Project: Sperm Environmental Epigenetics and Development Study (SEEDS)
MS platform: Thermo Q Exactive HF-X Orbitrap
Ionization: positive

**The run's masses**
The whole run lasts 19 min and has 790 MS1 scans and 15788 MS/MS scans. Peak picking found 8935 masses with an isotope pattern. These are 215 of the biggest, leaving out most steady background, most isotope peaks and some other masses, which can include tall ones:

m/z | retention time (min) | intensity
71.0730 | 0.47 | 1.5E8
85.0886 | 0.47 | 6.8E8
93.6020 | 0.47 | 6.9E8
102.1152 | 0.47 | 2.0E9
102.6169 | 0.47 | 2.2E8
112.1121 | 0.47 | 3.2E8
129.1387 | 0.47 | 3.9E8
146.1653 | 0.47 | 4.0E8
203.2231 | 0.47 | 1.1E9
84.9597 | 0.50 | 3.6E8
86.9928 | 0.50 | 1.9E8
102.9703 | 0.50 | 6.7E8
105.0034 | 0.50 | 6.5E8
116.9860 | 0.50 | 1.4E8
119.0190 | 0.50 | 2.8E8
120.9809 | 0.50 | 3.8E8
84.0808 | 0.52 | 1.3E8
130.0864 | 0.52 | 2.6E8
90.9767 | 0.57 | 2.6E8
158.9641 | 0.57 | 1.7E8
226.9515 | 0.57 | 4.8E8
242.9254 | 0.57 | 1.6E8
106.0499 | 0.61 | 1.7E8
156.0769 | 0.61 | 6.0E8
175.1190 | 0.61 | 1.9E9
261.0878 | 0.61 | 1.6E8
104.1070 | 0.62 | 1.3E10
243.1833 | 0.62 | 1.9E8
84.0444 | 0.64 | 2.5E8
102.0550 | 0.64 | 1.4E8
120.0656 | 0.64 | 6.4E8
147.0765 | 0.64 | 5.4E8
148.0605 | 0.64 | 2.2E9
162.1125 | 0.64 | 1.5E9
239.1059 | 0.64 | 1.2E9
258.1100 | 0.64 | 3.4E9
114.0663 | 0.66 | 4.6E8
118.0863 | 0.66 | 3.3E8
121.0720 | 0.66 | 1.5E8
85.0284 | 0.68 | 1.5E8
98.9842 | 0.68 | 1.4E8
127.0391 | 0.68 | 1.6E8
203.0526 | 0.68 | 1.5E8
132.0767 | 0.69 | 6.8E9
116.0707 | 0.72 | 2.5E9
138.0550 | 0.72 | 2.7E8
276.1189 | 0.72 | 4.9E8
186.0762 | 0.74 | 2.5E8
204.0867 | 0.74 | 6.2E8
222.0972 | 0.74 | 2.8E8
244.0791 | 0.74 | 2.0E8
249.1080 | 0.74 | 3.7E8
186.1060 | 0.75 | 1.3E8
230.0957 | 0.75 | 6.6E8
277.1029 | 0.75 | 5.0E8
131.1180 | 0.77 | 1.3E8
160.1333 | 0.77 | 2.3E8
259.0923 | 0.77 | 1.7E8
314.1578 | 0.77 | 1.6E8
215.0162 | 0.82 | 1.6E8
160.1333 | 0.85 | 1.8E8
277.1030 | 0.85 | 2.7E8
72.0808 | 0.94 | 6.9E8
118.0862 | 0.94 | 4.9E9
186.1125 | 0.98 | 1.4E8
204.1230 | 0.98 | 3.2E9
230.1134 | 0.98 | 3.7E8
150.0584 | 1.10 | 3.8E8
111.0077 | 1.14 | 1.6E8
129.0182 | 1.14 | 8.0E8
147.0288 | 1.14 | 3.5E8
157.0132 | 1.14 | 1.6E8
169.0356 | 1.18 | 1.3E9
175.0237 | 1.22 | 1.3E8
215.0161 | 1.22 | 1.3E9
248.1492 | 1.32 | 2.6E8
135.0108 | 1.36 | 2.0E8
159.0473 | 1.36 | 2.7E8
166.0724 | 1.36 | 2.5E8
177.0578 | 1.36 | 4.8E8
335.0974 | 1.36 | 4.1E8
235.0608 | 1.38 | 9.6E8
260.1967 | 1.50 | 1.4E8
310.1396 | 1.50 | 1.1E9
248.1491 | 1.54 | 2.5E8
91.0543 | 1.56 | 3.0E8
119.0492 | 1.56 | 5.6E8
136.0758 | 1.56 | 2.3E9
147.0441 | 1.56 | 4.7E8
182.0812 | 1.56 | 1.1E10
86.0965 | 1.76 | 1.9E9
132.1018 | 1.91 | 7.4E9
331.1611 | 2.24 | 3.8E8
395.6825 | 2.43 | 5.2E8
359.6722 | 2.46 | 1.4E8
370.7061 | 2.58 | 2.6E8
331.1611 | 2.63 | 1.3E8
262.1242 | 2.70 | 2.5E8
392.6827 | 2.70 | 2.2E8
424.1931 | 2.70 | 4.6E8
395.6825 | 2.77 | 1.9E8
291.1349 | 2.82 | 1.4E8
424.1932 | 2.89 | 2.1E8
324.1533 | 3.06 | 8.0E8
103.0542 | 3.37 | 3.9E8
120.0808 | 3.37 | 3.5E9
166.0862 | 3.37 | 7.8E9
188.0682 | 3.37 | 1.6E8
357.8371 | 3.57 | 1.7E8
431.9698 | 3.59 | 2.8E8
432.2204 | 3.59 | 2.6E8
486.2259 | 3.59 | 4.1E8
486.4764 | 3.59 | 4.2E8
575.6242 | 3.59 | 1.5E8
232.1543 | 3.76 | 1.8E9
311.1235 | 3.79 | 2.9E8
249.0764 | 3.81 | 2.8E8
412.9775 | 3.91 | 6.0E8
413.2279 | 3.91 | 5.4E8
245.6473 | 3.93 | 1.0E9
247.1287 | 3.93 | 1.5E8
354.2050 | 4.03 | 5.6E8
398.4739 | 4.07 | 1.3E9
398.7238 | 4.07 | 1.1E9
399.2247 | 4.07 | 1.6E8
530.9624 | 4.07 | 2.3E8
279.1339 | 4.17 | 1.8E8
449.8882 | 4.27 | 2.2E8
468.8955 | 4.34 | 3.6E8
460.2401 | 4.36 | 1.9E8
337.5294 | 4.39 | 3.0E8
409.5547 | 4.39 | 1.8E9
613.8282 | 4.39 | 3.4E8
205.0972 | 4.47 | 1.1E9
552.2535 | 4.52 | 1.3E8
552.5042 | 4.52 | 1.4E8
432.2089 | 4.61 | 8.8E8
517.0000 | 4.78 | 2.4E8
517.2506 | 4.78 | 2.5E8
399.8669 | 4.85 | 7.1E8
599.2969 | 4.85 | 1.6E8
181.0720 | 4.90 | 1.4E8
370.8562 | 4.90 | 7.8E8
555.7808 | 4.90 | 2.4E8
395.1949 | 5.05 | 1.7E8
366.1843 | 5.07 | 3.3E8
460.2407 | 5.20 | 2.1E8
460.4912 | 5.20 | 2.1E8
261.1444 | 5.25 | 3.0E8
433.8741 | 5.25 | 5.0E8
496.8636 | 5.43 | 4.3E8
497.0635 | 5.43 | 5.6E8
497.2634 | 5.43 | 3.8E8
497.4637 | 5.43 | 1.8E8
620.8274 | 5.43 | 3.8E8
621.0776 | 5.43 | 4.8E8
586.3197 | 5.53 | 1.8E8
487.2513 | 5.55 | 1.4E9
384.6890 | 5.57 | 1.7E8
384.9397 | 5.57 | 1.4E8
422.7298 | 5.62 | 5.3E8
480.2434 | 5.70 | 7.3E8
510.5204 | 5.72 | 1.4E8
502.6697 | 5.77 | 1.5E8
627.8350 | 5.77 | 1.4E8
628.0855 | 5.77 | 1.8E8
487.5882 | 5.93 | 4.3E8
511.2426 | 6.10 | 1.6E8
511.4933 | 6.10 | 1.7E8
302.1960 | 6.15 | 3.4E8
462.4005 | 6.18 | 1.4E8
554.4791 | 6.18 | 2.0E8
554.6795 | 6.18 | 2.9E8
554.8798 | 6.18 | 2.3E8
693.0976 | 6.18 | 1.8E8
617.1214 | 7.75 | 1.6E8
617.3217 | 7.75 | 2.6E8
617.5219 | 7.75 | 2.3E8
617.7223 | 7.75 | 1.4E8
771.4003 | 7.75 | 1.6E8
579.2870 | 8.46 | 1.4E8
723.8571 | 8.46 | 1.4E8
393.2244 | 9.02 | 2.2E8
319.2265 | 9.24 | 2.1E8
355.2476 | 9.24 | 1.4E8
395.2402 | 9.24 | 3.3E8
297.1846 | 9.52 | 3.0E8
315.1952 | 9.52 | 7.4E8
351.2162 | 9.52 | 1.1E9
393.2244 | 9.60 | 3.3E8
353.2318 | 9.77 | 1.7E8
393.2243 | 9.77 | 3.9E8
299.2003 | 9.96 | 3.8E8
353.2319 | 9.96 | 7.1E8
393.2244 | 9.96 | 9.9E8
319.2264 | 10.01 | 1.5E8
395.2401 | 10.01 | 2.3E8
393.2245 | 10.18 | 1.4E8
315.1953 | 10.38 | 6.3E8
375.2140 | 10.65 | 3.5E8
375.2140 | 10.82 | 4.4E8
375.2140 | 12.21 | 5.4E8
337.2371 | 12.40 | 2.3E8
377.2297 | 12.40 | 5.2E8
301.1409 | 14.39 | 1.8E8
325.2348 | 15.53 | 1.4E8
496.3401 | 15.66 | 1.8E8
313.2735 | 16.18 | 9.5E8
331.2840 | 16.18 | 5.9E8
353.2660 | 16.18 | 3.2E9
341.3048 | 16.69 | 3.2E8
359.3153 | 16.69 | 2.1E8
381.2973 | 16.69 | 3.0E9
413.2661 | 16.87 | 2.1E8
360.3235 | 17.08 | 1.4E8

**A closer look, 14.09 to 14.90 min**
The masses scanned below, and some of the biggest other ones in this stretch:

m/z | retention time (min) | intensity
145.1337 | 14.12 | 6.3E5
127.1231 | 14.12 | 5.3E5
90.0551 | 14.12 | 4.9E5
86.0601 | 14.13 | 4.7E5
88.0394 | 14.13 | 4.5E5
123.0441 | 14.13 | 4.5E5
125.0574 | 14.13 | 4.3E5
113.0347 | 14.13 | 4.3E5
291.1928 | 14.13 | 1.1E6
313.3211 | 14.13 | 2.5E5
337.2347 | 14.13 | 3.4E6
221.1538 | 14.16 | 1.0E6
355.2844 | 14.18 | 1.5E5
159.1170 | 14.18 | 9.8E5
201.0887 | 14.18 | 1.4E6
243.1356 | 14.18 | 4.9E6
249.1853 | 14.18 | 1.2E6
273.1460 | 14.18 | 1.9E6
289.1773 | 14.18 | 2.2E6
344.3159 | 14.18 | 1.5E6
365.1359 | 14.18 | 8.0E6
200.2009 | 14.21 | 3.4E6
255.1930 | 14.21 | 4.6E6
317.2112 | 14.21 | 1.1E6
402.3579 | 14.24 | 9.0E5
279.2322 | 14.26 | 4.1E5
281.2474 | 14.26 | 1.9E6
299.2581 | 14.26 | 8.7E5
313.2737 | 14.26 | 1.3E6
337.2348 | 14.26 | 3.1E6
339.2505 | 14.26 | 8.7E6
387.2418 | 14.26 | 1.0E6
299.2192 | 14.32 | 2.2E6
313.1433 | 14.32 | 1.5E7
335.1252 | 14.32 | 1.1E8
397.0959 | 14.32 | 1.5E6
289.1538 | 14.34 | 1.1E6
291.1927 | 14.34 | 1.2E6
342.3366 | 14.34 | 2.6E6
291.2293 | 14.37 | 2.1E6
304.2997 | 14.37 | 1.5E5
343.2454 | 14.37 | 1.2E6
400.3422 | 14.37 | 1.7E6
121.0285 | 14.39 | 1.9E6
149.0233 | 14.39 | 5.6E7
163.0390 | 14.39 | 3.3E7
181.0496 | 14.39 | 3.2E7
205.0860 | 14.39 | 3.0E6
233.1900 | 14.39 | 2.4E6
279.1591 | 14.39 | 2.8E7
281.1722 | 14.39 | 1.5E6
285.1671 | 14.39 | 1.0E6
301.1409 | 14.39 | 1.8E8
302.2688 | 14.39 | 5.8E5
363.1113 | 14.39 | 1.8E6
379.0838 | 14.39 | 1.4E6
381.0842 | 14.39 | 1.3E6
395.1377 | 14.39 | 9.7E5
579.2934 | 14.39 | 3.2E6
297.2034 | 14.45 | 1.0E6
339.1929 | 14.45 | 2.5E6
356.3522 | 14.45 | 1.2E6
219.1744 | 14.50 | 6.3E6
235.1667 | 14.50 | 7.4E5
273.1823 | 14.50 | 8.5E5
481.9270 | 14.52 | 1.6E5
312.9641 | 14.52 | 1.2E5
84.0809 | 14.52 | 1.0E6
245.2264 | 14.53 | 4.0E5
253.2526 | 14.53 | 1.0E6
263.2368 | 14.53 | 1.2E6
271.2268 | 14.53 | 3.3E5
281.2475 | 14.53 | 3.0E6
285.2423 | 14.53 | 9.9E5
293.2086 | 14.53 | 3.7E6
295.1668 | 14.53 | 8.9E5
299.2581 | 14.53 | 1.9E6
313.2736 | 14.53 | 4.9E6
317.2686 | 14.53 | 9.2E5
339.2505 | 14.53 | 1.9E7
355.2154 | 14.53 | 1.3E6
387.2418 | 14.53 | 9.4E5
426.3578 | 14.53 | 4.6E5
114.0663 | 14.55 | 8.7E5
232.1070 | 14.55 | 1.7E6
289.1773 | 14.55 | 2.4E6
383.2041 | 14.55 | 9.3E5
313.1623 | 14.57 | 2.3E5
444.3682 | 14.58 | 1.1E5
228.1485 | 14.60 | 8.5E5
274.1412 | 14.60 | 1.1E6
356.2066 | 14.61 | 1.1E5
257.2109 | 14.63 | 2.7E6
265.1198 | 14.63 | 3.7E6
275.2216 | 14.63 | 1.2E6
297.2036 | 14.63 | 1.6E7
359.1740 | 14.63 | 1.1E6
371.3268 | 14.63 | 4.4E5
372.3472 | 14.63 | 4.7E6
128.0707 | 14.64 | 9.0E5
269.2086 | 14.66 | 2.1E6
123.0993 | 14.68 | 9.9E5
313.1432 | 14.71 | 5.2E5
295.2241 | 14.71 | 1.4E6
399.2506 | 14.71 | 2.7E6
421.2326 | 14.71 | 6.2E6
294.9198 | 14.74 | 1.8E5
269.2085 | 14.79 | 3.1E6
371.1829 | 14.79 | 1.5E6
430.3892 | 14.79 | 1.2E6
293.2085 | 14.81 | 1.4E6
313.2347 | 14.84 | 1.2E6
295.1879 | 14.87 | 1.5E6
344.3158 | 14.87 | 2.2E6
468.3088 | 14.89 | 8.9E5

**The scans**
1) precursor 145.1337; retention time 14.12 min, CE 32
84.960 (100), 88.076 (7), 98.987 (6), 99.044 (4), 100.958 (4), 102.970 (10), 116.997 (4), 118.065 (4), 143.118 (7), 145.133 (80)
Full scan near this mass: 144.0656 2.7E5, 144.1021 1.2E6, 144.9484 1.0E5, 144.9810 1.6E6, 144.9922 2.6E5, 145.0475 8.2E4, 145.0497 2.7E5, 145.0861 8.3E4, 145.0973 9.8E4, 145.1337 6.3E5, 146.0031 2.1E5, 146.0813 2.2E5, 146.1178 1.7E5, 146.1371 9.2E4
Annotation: Tentative composition C7H17N2O+. Much of the strong signal is not assigned to this ion. The spectrum may be mixed.

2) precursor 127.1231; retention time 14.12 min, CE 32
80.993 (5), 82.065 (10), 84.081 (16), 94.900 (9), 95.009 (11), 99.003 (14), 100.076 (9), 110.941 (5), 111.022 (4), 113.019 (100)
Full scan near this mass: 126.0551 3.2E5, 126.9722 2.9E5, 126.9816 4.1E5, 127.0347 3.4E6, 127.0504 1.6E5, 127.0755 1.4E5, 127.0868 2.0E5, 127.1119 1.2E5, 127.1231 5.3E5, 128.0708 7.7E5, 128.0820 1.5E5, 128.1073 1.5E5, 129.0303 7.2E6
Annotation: Tentative composition C7H15N2+. The call may need more than this one scan. Much of the strong signal is not assigned to this ion. The spectrum may be mixed.

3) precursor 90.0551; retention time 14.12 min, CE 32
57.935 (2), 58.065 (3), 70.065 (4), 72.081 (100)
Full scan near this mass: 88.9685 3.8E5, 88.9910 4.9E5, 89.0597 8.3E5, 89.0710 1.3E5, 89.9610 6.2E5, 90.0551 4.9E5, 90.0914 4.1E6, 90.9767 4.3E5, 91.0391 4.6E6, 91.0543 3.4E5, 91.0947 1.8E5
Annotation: Tentative composition C3H8NO2+. Much of the strong signal is not assigned to this ion. The spectrum may be mixed.

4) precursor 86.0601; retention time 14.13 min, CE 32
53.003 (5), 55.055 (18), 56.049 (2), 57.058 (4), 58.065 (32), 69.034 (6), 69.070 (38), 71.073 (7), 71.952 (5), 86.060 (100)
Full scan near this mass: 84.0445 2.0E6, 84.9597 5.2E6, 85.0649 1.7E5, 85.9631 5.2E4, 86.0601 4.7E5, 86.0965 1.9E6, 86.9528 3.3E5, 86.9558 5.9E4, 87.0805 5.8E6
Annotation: The ion is C4H8NO+. Possibly formed in the source. The spectrum may be mixed.

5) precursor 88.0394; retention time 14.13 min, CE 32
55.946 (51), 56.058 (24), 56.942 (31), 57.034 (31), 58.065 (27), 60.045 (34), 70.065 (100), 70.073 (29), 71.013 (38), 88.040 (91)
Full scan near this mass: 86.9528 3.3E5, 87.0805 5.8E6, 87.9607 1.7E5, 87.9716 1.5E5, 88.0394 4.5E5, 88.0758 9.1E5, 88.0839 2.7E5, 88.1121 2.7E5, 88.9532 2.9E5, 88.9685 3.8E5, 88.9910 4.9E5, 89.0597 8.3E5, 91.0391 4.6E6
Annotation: C3H6NO2+; most likely C3H5NO2 as [M+H]+. No structure assigned. The spectrum may be mixed.

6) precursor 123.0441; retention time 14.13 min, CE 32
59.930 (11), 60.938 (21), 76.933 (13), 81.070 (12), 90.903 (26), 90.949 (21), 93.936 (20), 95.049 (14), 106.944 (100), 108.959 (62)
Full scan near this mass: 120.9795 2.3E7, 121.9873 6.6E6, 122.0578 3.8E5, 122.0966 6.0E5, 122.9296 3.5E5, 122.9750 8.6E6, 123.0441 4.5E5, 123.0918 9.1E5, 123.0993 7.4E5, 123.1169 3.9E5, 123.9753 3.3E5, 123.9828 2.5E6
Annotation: Tentative composition C7H7O2+. Possibly formed in the source. Much of the strong signal is not assigned to this ion. The spectrum may be mixed.

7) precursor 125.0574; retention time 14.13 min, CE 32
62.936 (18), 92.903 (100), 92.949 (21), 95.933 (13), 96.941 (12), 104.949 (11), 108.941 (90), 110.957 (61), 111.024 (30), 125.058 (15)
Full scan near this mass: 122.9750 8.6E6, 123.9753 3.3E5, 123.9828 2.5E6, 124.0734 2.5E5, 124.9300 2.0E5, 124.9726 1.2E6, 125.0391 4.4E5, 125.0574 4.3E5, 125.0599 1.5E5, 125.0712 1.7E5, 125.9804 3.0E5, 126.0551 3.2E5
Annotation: No confident formula. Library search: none. The spectrum may be mixed.

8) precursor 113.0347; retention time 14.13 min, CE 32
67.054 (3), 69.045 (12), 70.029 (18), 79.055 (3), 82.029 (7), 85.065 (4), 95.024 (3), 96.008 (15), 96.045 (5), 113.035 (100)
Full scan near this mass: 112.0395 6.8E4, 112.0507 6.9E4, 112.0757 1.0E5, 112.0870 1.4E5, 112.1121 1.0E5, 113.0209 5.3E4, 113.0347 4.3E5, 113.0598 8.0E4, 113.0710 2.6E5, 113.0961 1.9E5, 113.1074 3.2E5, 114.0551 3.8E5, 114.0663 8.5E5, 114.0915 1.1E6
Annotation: Tentative composition C4H5N2O2+. The call may need more than this one scan. Estimated probability 0.64. The spectrum may be mixed.
Chance of each structure for C4H4N2O2 [M+H]+: Uracil, O=c1cc[nH]c(=O)[nH]1 26% | something else 74%
Annotated peaks: 113.035: precursor | 96.008: C4H2NO2+ (NH3 lost) | 95.024: C4H3N2O+ (H2O lost) | 70.029: C3H4NO+ (HNCO lost) | 69.045: C3H5N2+ (CO2 lost)

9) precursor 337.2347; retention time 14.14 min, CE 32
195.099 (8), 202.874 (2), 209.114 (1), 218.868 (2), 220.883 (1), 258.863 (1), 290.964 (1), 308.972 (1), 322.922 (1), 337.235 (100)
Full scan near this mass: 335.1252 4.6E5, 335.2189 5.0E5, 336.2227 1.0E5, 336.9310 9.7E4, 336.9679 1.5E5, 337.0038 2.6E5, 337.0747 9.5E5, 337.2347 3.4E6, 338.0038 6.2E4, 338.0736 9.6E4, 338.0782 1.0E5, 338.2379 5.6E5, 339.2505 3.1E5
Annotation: C18H34NaO4+; most likely C18H34O4 as [M+Na]+. No structure assigned. Another ion of the same compound would help confirm this. Estimated probability 0.80.
Annotated peaks: 337.235: precursor | 209.114: C10H18NaO3+ | 195.099: C9H16NaO3+

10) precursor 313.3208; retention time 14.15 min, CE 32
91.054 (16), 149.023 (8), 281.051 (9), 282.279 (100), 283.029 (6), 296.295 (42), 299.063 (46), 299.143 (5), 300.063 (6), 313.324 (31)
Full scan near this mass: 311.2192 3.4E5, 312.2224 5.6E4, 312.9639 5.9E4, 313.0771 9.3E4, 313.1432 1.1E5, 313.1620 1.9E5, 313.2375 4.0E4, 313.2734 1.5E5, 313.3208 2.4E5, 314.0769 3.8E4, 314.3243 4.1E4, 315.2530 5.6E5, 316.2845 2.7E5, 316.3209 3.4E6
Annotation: Precursor loses NH3 to 296.295, CH5N to 282.279. Low-mass fragments fit 91.054 C7H7+. No confident formula. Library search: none. The spectrum may be mixed.

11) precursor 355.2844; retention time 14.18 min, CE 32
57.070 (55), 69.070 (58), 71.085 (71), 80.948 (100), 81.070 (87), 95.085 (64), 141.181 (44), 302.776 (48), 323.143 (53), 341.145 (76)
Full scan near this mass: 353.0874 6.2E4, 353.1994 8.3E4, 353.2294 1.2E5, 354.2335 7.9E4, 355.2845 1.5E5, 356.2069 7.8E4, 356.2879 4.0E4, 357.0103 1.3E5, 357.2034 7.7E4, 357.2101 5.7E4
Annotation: Tentative composition C21H39O4+. Estimated probability 0.71.
Annotated peaks: 95.085: C7H11+ | 81.070: C6H9+ | 71.085: C5H11+ | 69.070: C5H9+ | 57.070: C4H9+

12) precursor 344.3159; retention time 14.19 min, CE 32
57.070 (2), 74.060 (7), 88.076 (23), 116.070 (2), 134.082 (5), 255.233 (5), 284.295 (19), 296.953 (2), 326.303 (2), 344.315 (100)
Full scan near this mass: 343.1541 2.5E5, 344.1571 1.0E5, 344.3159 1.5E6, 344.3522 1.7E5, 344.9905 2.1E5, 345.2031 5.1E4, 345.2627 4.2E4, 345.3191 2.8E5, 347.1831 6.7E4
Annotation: C20H42NO3+; most likely C20H41NO3 as [M+H]+. No structure assigned. Estimated probability 0.90.
Annotated peaks: 344.315: precursor | 284.295: C18H38NO+ (C2H4O2 lost) | 255.233: C16H31O2+ (C4H11NO lost) | 134.082: C5H12NO3+ | 116.070: C5H10NO2+ | 88.076: C4H10NO+ | 74.060: C3H8NO+ | 57.070: C4H9+

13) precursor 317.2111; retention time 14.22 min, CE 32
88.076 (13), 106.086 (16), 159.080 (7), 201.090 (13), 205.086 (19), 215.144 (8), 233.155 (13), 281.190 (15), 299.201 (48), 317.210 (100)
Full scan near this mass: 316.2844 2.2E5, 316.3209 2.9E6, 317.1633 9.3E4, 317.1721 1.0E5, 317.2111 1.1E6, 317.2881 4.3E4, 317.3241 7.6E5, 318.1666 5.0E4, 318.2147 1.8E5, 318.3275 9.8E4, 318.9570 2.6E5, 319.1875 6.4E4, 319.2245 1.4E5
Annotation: The ion is C20H29O3+. Estimated probability 1.00.
Annotated peaks: 317.210: precursor | 299.201: C20H27O2+ (H2O lost) | 281.190: C20H25O+ (2 H2O lost) | 215.144: C15H19O+ | 205.086: C12H13O3+ | 201.090: C13H13O2+ | 159.080: C11H11O+

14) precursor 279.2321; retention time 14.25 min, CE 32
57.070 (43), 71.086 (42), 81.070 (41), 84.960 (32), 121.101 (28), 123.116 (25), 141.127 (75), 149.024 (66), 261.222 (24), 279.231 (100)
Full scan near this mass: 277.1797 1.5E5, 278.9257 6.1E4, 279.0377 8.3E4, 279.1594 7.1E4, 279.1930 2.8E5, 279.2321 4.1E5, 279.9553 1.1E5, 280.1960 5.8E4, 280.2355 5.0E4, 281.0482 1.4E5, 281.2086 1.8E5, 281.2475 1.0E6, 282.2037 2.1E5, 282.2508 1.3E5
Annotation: The ion is C18H31O2+. Estimated probability 1.00.
Annotated peaks: 279.231: precursor | 261.222: C18H29O+ (H2O lost) | 141.127: C9H17O+ | 123.116: C9H15+ | 121.101: C9H13+ | 81.070: C6H9+ | 71.086: C5H11+ | 57.070: C4H9+

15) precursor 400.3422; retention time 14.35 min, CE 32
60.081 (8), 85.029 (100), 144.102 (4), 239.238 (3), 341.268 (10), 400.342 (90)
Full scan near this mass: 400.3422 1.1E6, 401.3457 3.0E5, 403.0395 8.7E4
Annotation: The ion is C23H46NO4+. Estimated probability 1.00. Likely class: Fatty Acyls.
Annotated peaks: 400.342: precursor | 341.268: C20H37O4+ (C3H9N lost) | 85.029: C4H5O2+ | 60.081: C3H10N+

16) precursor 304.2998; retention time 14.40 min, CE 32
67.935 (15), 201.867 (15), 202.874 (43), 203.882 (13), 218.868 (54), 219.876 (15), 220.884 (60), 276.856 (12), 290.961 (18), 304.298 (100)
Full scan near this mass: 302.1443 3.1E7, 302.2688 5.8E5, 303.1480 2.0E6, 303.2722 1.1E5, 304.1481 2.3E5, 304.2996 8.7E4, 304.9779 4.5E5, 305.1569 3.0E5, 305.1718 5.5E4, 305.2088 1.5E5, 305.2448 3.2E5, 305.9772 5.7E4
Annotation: No confident formula. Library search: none. The spectrum may be mixed.

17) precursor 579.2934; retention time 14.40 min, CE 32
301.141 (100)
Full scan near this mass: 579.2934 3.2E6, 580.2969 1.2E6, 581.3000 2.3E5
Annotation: The ion is C32H44NaO8+. Estimated probability 0.91.
Annotated peaks: 301.141: C16H22NaO4+

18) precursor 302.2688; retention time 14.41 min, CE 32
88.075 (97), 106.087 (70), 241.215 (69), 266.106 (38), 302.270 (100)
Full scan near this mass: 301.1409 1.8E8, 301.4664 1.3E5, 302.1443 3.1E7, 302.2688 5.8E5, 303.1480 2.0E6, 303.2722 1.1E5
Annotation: The ion is C17H36NO3+. Estimated probability 0.93.
Chance of each structure for C17H35NO3 [M+H]+: N,N-bis(2-hydroxyethyl)tridecanamide, CCCCCCCCCCCCC(=O)N(CCO)CCO 14% | something else 86%
Annotated peaks: 302.270: precursor | 106.087: C4H12NO2+ | 88.075: C4H10NO+

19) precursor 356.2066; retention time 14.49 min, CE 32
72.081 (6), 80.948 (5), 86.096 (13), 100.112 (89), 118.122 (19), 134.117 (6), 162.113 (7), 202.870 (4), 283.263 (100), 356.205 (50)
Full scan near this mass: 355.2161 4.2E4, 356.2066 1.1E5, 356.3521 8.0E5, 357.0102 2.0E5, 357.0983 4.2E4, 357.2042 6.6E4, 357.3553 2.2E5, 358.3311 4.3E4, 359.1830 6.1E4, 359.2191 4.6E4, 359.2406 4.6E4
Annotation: Low-mass fragments fit 162.113 C7H16NO3+, 100.112 C6H14N+, 86.096 C5H12N+, 72.081 C4H10N+. No confident formula. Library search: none. The spectrum may be mixed.

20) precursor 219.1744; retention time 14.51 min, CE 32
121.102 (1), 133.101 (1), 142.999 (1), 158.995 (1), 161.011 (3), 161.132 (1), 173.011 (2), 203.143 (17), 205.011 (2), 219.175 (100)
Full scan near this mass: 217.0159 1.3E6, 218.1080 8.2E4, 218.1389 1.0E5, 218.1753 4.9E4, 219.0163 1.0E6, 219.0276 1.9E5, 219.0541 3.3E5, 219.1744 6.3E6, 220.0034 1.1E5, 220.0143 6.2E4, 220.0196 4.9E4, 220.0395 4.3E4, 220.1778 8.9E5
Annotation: C15H23O+; most likely C15H22O as [M+H]+. No structure assigned. Estimated probability 0.85.
Annotated peaks: 219.175: precursor | 203.143: C14H19O+ (CH4 lost) | 161.132: C12H17+ (C3H6O lost) | 133.101: C10H13+ (C5H10O lost) | 121.102: C9H13+ (C6H10O lost)

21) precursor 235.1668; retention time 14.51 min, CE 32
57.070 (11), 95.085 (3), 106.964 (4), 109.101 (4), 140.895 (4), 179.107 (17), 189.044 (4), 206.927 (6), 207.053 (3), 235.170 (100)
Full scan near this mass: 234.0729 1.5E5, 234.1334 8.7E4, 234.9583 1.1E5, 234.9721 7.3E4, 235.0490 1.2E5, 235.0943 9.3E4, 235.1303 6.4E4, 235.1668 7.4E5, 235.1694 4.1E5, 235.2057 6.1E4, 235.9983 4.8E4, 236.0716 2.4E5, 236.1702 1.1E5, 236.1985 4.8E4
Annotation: The ion is C15H23O2+. The spectrum may be mixed.

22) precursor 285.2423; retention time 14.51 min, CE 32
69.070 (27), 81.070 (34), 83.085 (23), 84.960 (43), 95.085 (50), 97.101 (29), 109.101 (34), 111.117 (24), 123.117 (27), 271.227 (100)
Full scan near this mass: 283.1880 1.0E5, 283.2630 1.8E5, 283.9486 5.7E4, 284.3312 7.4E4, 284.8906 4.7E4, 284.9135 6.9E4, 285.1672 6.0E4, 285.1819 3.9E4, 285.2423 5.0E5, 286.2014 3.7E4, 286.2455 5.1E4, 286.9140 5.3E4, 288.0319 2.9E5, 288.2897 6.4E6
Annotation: C17H33O3+; most likely C17H32O3 as [M+H]+. No structure assigned. Estimated probability 0.88.
Chance of each structure for C17H32O3 [M+H]+: methyl 12-oxohexadecanoate, CCCCC(=O)CCCCCCCCCCC(=O)OC 10% | methyl 11-oxohexadecanoate, CCCCCC(=O)CCCCCCCCCC(=O)OC 3% | something else 87%
Annotated peaks: 271.227: C16H31O3+ (CH2 lost) | 123.117: C9H15+ | 111.117: C8H15+ | 109.101: C8H13+ | 97.101: C7H13+ | 95.085: C7H11+ | 83.085: C6H11+ | 81.070: C6H9+ | 69.070: C5H9+

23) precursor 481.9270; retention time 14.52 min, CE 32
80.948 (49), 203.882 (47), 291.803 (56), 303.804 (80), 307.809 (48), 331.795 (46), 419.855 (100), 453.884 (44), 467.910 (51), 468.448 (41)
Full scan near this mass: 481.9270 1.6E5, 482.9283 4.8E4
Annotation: Likely inorganic or metal-containing ion. This scan alone may not settle the call. Estimated probability 0.78.

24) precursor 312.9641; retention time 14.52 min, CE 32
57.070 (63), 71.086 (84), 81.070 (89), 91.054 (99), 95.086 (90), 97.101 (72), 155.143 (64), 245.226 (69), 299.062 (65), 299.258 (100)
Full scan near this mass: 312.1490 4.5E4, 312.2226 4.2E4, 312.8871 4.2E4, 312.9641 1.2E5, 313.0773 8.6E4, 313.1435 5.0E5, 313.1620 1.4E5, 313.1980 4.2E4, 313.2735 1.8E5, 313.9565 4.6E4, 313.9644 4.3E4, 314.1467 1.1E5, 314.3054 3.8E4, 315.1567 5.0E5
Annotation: Low-mass fragments fit 97.101 C7H13+, 95.086 C7H11+, 91.054 C7H7+, 81.070 C6H9+, 71.086 C5H11+, 57.070 C4H9+. No confident formula. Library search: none. The spectrum may be mixed.

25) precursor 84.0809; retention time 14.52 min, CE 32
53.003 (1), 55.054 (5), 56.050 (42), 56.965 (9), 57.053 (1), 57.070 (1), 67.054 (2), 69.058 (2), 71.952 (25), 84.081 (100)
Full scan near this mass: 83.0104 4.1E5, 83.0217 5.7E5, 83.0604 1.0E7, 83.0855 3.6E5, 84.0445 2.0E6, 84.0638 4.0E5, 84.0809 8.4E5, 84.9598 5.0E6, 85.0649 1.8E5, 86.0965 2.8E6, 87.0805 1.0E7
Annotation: Tentative composition C5H10N+. The call may need more than this one scan. Estimated probability 0.83. The spectrum may be mixed.
Annotated peaks: 84.081: precursor | 56.050: C3H6N+ (C2H4 lost) | 55.054: C4H7+ (CH3N lost)

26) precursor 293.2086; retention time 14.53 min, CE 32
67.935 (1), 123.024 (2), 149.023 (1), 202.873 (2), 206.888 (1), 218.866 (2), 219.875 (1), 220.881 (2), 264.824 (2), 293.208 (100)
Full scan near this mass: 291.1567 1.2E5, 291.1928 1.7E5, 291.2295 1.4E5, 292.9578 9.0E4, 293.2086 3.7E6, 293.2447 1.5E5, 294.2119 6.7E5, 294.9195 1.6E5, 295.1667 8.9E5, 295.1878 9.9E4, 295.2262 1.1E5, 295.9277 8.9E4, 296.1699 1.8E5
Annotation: Likely inorganic or metal-containing ion. Estimated probability 0.80.

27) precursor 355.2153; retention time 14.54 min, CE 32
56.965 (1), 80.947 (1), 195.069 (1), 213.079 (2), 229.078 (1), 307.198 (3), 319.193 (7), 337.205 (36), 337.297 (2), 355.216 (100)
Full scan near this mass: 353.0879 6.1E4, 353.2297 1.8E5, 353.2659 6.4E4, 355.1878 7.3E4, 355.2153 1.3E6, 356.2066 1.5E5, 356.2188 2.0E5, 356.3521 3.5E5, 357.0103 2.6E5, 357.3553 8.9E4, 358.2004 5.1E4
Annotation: Precursor loses H2O to 337.205, 2 H2O to 319.193. No confident formula. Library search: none.

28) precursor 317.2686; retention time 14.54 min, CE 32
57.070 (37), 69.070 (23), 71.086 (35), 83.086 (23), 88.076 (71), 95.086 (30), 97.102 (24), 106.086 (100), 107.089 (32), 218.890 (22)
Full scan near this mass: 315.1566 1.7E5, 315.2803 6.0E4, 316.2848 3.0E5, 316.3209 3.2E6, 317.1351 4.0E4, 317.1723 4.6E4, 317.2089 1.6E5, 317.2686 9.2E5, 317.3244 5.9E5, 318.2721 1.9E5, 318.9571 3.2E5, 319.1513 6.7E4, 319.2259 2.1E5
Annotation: C18H37O4+; most likely C18H36O4 as [M+H]+. No structure assigned.

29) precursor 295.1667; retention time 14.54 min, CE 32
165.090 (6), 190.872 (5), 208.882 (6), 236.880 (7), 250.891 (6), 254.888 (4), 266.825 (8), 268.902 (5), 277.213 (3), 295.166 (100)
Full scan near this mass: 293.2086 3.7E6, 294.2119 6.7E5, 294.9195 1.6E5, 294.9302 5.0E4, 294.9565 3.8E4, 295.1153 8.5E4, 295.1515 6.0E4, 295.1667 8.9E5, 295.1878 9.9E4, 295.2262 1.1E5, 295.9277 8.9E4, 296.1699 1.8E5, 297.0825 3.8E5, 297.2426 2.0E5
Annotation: The ion is C18H24NaO2+. Another ion of the same compound would help confirm this.

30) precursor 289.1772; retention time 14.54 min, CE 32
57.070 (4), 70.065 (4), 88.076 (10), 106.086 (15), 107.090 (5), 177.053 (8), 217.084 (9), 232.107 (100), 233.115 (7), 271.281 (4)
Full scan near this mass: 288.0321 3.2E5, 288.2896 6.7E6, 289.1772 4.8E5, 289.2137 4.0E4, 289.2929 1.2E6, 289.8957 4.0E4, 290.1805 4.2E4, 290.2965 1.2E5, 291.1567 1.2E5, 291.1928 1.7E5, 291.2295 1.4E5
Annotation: Low-mass fragments fit 106.086 C4H12NO2+, 88.076 C4H10NO+. No confident formula. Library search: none. The spectrum may be mixed.

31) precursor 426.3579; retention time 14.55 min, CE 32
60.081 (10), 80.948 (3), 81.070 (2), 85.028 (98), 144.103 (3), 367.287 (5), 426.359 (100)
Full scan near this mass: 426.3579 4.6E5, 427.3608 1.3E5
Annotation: [M+H]+ of CAR 18:1, C25H47NO4 (rule-based lipid annotation).
Annotated peaks: 426.359: precursor | 85.028: C4H5O2+ | 60.081: C3H10N+

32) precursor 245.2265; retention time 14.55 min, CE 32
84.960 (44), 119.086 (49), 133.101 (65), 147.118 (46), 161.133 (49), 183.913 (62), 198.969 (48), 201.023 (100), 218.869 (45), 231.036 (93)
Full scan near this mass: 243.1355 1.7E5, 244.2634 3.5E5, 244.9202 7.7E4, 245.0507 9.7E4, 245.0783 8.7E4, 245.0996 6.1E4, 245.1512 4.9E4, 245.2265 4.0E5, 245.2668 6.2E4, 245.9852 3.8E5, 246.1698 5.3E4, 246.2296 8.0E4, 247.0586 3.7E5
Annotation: Low-mass fragments fit 161.133 C12H17+, 133.101 C10H13+. No confident formula. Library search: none. The spectrum may be mixed.

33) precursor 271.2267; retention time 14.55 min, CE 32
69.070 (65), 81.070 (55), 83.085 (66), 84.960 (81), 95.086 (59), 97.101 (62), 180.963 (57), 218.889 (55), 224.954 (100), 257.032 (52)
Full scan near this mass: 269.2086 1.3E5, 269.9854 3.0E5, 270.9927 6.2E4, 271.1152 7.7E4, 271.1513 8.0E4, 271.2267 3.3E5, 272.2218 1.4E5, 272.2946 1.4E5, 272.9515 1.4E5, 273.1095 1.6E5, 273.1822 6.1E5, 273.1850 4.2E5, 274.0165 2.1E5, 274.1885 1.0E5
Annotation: Comes out with scan 22, whose fragments include this mass, so it may be a piece formed before the scan. Without that clue: Tentative composition C16H31O3+. This scan alone may not settle the call.

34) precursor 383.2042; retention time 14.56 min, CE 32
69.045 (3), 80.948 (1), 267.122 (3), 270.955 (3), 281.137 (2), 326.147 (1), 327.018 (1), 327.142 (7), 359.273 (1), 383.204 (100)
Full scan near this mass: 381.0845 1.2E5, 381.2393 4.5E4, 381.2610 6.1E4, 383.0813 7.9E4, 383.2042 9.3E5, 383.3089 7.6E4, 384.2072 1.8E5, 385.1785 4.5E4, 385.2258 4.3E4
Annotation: The ion is C18H32NaO7+. This scan alone may not settle the call.

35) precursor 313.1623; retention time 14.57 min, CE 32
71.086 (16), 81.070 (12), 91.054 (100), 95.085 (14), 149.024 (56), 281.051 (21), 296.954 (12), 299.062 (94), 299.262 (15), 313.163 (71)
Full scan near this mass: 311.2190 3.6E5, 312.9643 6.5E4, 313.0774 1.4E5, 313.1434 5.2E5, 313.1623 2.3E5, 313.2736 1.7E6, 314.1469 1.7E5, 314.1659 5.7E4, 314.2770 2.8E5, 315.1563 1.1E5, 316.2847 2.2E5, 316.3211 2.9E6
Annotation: Low-mass fragments fit 95.085 C7H11+, 91.054 C7H7+, 81.070 C6H9+, 71.086 C5H11+. No confident formula. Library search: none. The spectrum may be mixed.

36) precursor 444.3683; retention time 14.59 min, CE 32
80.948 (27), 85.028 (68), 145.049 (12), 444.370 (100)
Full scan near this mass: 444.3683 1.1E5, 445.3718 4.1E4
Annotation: The ion is C25H50NO5+. Estimated probability 0.98. Likely class: Fatty Acyls. This scan alone may not settle the call.
Annotated peaks: 444.370: precursor | 145.049: C6H9O4+ | 85.028: C4H5O2+

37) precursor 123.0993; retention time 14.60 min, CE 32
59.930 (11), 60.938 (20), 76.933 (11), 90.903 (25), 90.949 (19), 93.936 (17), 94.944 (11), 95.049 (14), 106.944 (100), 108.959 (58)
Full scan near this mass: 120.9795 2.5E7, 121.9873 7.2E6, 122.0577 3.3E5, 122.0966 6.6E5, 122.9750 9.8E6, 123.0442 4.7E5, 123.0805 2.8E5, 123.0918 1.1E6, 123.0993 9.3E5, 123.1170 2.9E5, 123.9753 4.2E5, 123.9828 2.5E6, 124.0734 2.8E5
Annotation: No confident formula. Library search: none. The spectrum may be mixed.

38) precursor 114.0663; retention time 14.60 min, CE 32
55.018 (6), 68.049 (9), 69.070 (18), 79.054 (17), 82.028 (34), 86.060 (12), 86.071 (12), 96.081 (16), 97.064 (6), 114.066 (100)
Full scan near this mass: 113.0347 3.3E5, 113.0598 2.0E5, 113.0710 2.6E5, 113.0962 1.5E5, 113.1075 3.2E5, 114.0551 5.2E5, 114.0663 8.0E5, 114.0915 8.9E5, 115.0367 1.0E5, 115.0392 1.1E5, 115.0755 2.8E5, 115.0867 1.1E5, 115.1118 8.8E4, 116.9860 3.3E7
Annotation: The ion is C4H8N3O+. The spectrum may be mixed.

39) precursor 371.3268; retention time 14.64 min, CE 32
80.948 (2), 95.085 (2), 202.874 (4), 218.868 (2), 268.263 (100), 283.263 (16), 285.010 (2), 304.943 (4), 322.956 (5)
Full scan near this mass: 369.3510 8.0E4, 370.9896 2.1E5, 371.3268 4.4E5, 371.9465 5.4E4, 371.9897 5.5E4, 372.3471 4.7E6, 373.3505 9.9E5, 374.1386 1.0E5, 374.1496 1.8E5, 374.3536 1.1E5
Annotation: The ion is C21H43N2O3+. Estimated probability 1.00.
Annotated peaks: 283.263: C18H35O2+ (C3H8N2O lost) | 268.263: C17H34NO+

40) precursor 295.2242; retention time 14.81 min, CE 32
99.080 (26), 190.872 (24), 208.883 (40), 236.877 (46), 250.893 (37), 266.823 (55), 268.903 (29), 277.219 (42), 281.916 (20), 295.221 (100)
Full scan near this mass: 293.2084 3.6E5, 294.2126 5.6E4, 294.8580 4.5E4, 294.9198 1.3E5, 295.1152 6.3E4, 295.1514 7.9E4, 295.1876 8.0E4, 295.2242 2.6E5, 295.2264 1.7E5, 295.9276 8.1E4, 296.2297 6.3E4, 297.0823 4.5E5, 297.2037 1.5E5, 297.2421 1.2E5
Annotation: Low-mass fragments fit 99.080 C6H11O+. No confident formula. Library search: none. The spectrum may be mixed.

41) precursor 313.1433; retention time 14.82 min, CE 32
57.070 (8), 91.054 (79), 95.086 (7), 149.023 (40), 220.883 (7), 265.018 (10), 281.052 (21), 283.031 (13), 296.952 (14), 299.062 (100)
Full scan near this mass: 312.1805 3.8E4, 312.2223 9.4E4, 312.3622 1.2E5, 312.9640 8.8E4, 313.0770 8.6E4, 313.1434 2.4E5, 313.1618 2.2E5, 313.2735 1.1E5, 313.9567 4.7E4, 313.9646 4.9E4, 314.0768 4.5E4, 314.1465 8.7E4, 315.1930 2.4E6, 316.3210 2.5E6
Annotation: Low-mass fragments fit 95.086 C7H11+, 91.054 C7H7+, 57.070 C4H9+. No confident formula. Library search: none. The spectrum may be mixed.

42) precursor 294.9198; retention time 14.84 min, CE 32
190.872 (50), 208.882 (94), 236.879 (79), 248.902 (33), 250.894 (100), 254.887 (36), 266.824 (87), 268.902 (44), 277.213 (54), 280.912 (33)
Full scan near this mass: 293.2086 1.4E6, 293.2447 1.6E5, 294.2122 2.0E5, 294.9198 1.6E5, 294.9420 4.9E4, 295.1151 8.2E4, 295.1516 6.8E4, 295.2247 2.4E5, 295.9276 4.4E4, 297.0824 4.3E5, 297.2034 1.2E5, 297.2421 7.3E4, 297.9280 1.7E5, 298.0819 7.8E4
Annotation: Likely inorganic or metal-containing ion. Estimated probability 0.80. The spectrum may be mixed.

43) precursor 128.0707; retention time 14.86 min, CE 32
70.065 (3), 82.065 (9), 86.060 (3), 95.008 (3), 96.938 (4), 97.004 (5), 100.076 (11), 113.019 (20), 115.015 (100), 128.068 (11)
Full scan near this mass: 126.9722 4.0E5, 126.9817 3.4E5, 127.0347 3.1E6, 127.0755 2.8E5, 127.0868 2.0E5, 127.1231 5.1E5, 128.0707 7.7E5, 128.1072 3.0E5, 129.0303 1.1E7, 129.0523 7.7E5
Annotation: The ion is C6H10NO2+. This scan alone may not settle the call. Much of the strong signal is not assigned to this ion. The spectrum may be mixed.

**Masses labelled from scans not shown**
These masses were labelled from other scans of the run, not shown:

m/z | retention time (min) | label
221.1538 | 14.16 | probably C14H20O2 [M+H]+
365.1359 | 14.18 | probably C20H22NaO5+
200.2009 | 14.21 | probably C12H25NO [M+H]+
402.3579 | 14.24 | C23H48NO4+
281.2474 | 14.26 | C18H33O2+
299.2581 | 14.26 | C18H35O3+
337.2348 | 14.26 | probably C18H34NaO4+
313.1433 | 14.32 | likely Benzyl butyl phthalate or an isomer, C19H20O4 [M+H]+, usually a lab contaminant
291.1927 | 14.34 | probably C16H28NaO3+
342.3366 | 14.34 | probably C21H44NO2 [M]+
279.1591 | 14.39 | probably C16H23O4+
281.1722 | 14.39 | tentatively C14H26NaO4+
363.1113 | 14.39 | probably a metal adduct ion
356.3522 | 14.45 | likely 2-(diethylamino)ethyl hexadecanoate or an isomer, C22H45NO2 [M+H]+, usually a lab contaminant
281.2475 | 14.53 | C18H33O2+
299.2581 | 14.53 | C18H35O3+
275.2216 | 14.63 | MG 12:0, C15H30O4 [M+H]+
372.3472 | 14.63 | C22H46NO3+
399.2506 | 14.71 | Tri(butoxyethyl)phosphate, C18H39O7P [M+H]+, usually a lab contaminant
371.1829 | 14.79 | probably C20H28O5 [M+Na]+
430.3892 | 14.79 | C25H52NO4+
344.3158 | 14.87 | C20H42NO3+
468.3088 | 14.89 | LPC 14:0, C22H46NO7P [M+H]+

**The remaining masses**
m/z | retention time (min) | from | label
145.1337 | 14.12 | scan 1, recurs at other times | tentatively C7H17N2O+ (the spectrum may be mixed) (perhaps background, or a peak's tail)
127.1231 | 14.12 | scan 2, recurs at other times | tentatively C7H15N2+ (the spectrum may be mixed) (perhaps background, or a peak's tail)
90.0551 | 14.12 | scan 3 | tentatively C3H8NO2+ (the spectrum may be mixed)
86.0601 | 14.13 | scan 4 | probably C4H8NO+ (the spectrum may be mixed)
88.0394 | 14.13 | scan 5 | probably C3H5NO2 [M+H]+ (the spectrum may be mixed)
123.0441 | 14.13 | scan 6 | tentatively C7H7O2+ (the spectrum may be mixed)
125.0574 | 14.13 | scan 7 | no label
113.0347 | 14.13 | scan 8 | tentatively C4H5N2O2+ (the spectrum may be mixed)
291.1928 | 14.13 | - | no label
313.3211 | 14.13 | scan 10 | no label
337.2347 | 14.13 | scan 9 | probably C18H34O4 [M+Na]+
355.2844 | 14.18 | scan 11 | tentatively C21H39O4+
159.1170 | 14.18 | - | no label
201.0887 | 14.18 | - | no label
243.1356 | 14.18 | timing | probably [M+Na]+ of the molecule that gives 221.1538 (C14H20O2)
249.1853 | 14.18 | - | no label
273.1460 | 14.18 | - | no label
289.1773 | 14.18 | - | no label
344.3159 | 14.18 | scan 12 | probably C20H41NO3 [M+H]+
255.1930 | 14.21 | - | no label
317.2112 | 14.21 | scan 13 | C20H29O3+
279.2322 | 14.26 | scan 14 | C18H31O2+
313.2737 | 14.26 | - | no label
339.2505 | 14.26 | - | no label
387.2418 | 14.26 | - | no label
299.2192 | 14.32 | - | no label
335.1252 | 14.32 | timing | probably [M+Na]+ of the molecule that gives 313.1433 (likely Benzyl butyl phthalate or an isomer), usually a lab contaminant
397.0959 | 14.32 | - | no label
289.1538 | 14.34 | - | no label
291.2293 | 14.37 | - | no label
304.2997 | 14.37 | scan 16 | no label
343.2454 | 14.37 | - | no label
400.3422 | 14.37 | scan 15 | C23H46NO4+
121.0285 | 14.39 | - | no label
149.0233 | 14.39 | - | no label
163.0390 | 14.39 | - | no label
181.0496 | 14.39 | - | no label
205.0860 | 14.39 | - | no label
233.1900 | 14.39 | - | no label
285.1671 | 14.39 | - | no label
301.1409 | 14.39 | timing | probably [M+Na]+ of the molecule that gives 279.1591 (C16H22O4)
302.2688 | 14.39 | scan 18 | C17H36NO3+
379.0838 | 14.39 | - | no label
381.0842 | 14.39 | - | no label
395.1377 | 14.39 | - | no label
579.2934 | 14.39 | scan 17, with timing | probably [2M+Na]+ of the molecule that gives 279.1591 (C16H22O4)
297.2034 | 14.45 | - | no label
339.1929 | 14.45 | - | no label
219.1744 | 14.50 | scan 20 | probably C15H22O [M+H]+
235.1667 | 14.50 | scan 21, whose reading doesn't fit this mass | no label
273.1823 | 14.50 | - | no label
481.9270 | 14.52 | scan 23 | probably an inorganic or metal-containing ion
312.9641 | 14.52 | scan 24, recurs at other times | no label (perhaps background, or a peak's tail)
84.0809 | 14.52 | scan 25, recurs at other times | tentatively C5H10N+ (the spectrum may be mixed) (perhaps background, or a peak's tail)
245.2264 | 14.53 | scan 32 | no label
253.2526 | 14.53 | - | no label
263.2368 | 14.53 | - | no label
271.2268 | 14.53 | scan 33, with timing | C16H31O3+, probably an in-source fragment of the molecule that gives 285.2423 (C17H32O3)
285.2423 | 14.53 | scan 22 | probably C17H32O3 [M+H]+
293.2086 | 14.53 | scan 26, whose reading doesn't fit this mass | no label
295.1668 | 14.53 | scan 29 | probably C18H24NaO2+
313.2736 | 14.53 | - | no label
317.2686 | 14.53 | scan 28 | probably C18H36O4 [M+H]+
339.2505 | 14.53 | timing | probably [M+Na]+ of the molecule that gives 317.2686 (C18H36O4)
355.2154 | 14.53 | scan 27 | no label
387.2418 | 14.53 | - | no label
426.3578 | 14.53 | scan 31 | CAR 18:1, C25H47NO4 [M+H]+
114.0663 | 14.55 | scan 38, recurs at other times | probably C4H8N3O+ (the spectrum may be mixed) (perhaps background, or a peak's tail)
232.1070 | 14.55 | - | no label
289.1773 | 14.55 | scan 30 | no label
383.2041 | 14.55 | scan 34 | probably C18H32NaO7+
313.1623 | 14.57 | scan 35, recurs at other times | no label (perhaps background, or a peak's tail)
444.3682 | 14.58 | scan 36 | probably C25H50NO5+
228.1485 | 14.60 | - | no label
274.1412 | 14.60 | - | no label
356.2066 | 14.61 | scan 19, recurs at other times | no label (perhaps background, or a peak's tail)
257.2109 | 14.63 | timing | probably [M+H-H2O]+ of the molecule that gives 275.2216 (MG 12:0)
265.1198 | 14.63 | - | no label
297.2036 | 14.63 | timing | probably [M+Na]+ of the molecule that gives 275.2216 (MG 12:0)
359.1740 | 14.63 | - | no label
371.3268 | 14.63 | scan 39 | C21H43N2O3+
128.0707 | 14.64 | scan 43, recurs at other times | probably C6H10NO2+ (the spectrum may be mixed) (perhaps background, or a peak's tail)
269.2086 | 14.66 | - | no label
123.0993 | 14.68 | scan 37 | no label
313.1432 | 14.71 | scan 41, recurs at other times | no label (perhaps background, or a peak's tail)
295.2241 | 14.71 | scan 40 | no label
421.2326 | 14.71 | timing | probably [M+Na]+ of the molecule that gives 399.2506 (Tri(butoxyethyl)phosphate), usually a lab contaminant
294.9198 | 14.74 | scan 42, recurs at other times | probably an inorganic or metal-containing ion (perhaps background, or a peak's tail)
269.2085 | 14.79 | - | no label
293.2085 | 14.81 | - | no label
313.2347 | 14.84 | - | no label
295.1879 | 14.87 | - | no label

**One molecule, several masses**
- At 14.16 min, 2 masses probably come from one molecule, C14H20O2: 221.1538 [M+H]+ and 243.1356 [M+Na]+.
- At 14.32 min, 2 masses probably come from one molecule, likely Benzyl butyl phthalate or an isomer (C19H20O4), usually a lab contaminant: 313.1433 [M+H]+ and 335.1252 [M+Na]+.
- At 14.39 min, 3 masses probably come from one molecule, C16H22O4: 279.1591 [M+H]+, 301.1409 [M+Na]+ and 579.2934 [2M+Na]+.
- At 14.53 min, 2 masses probably come from one molecule, C17H32O3: 285.2423 [M+H]+ and 271.2268 fragment.
- At 14.53 min, 2 masses probably come from one molecule, C18H36O4: 317.2686 [M+H]+ and 339.2505 [M+Na]+.
- At 14.63 min, 3 masses probably come from one molecule, MG 12:0 (C15H30O4): 275.2216 [M+H]+, 297.2036 [M+Na]+ and 257.2109 [M+H-H2O]+.
- At 14.71 min, 2 masses probably come from one molecule, Tri(butoxyethyl)phosphate (C18H39O7P), usually a lab contaminant: 399.2506 [M+H]+ and 421.2326 [M+Na]+.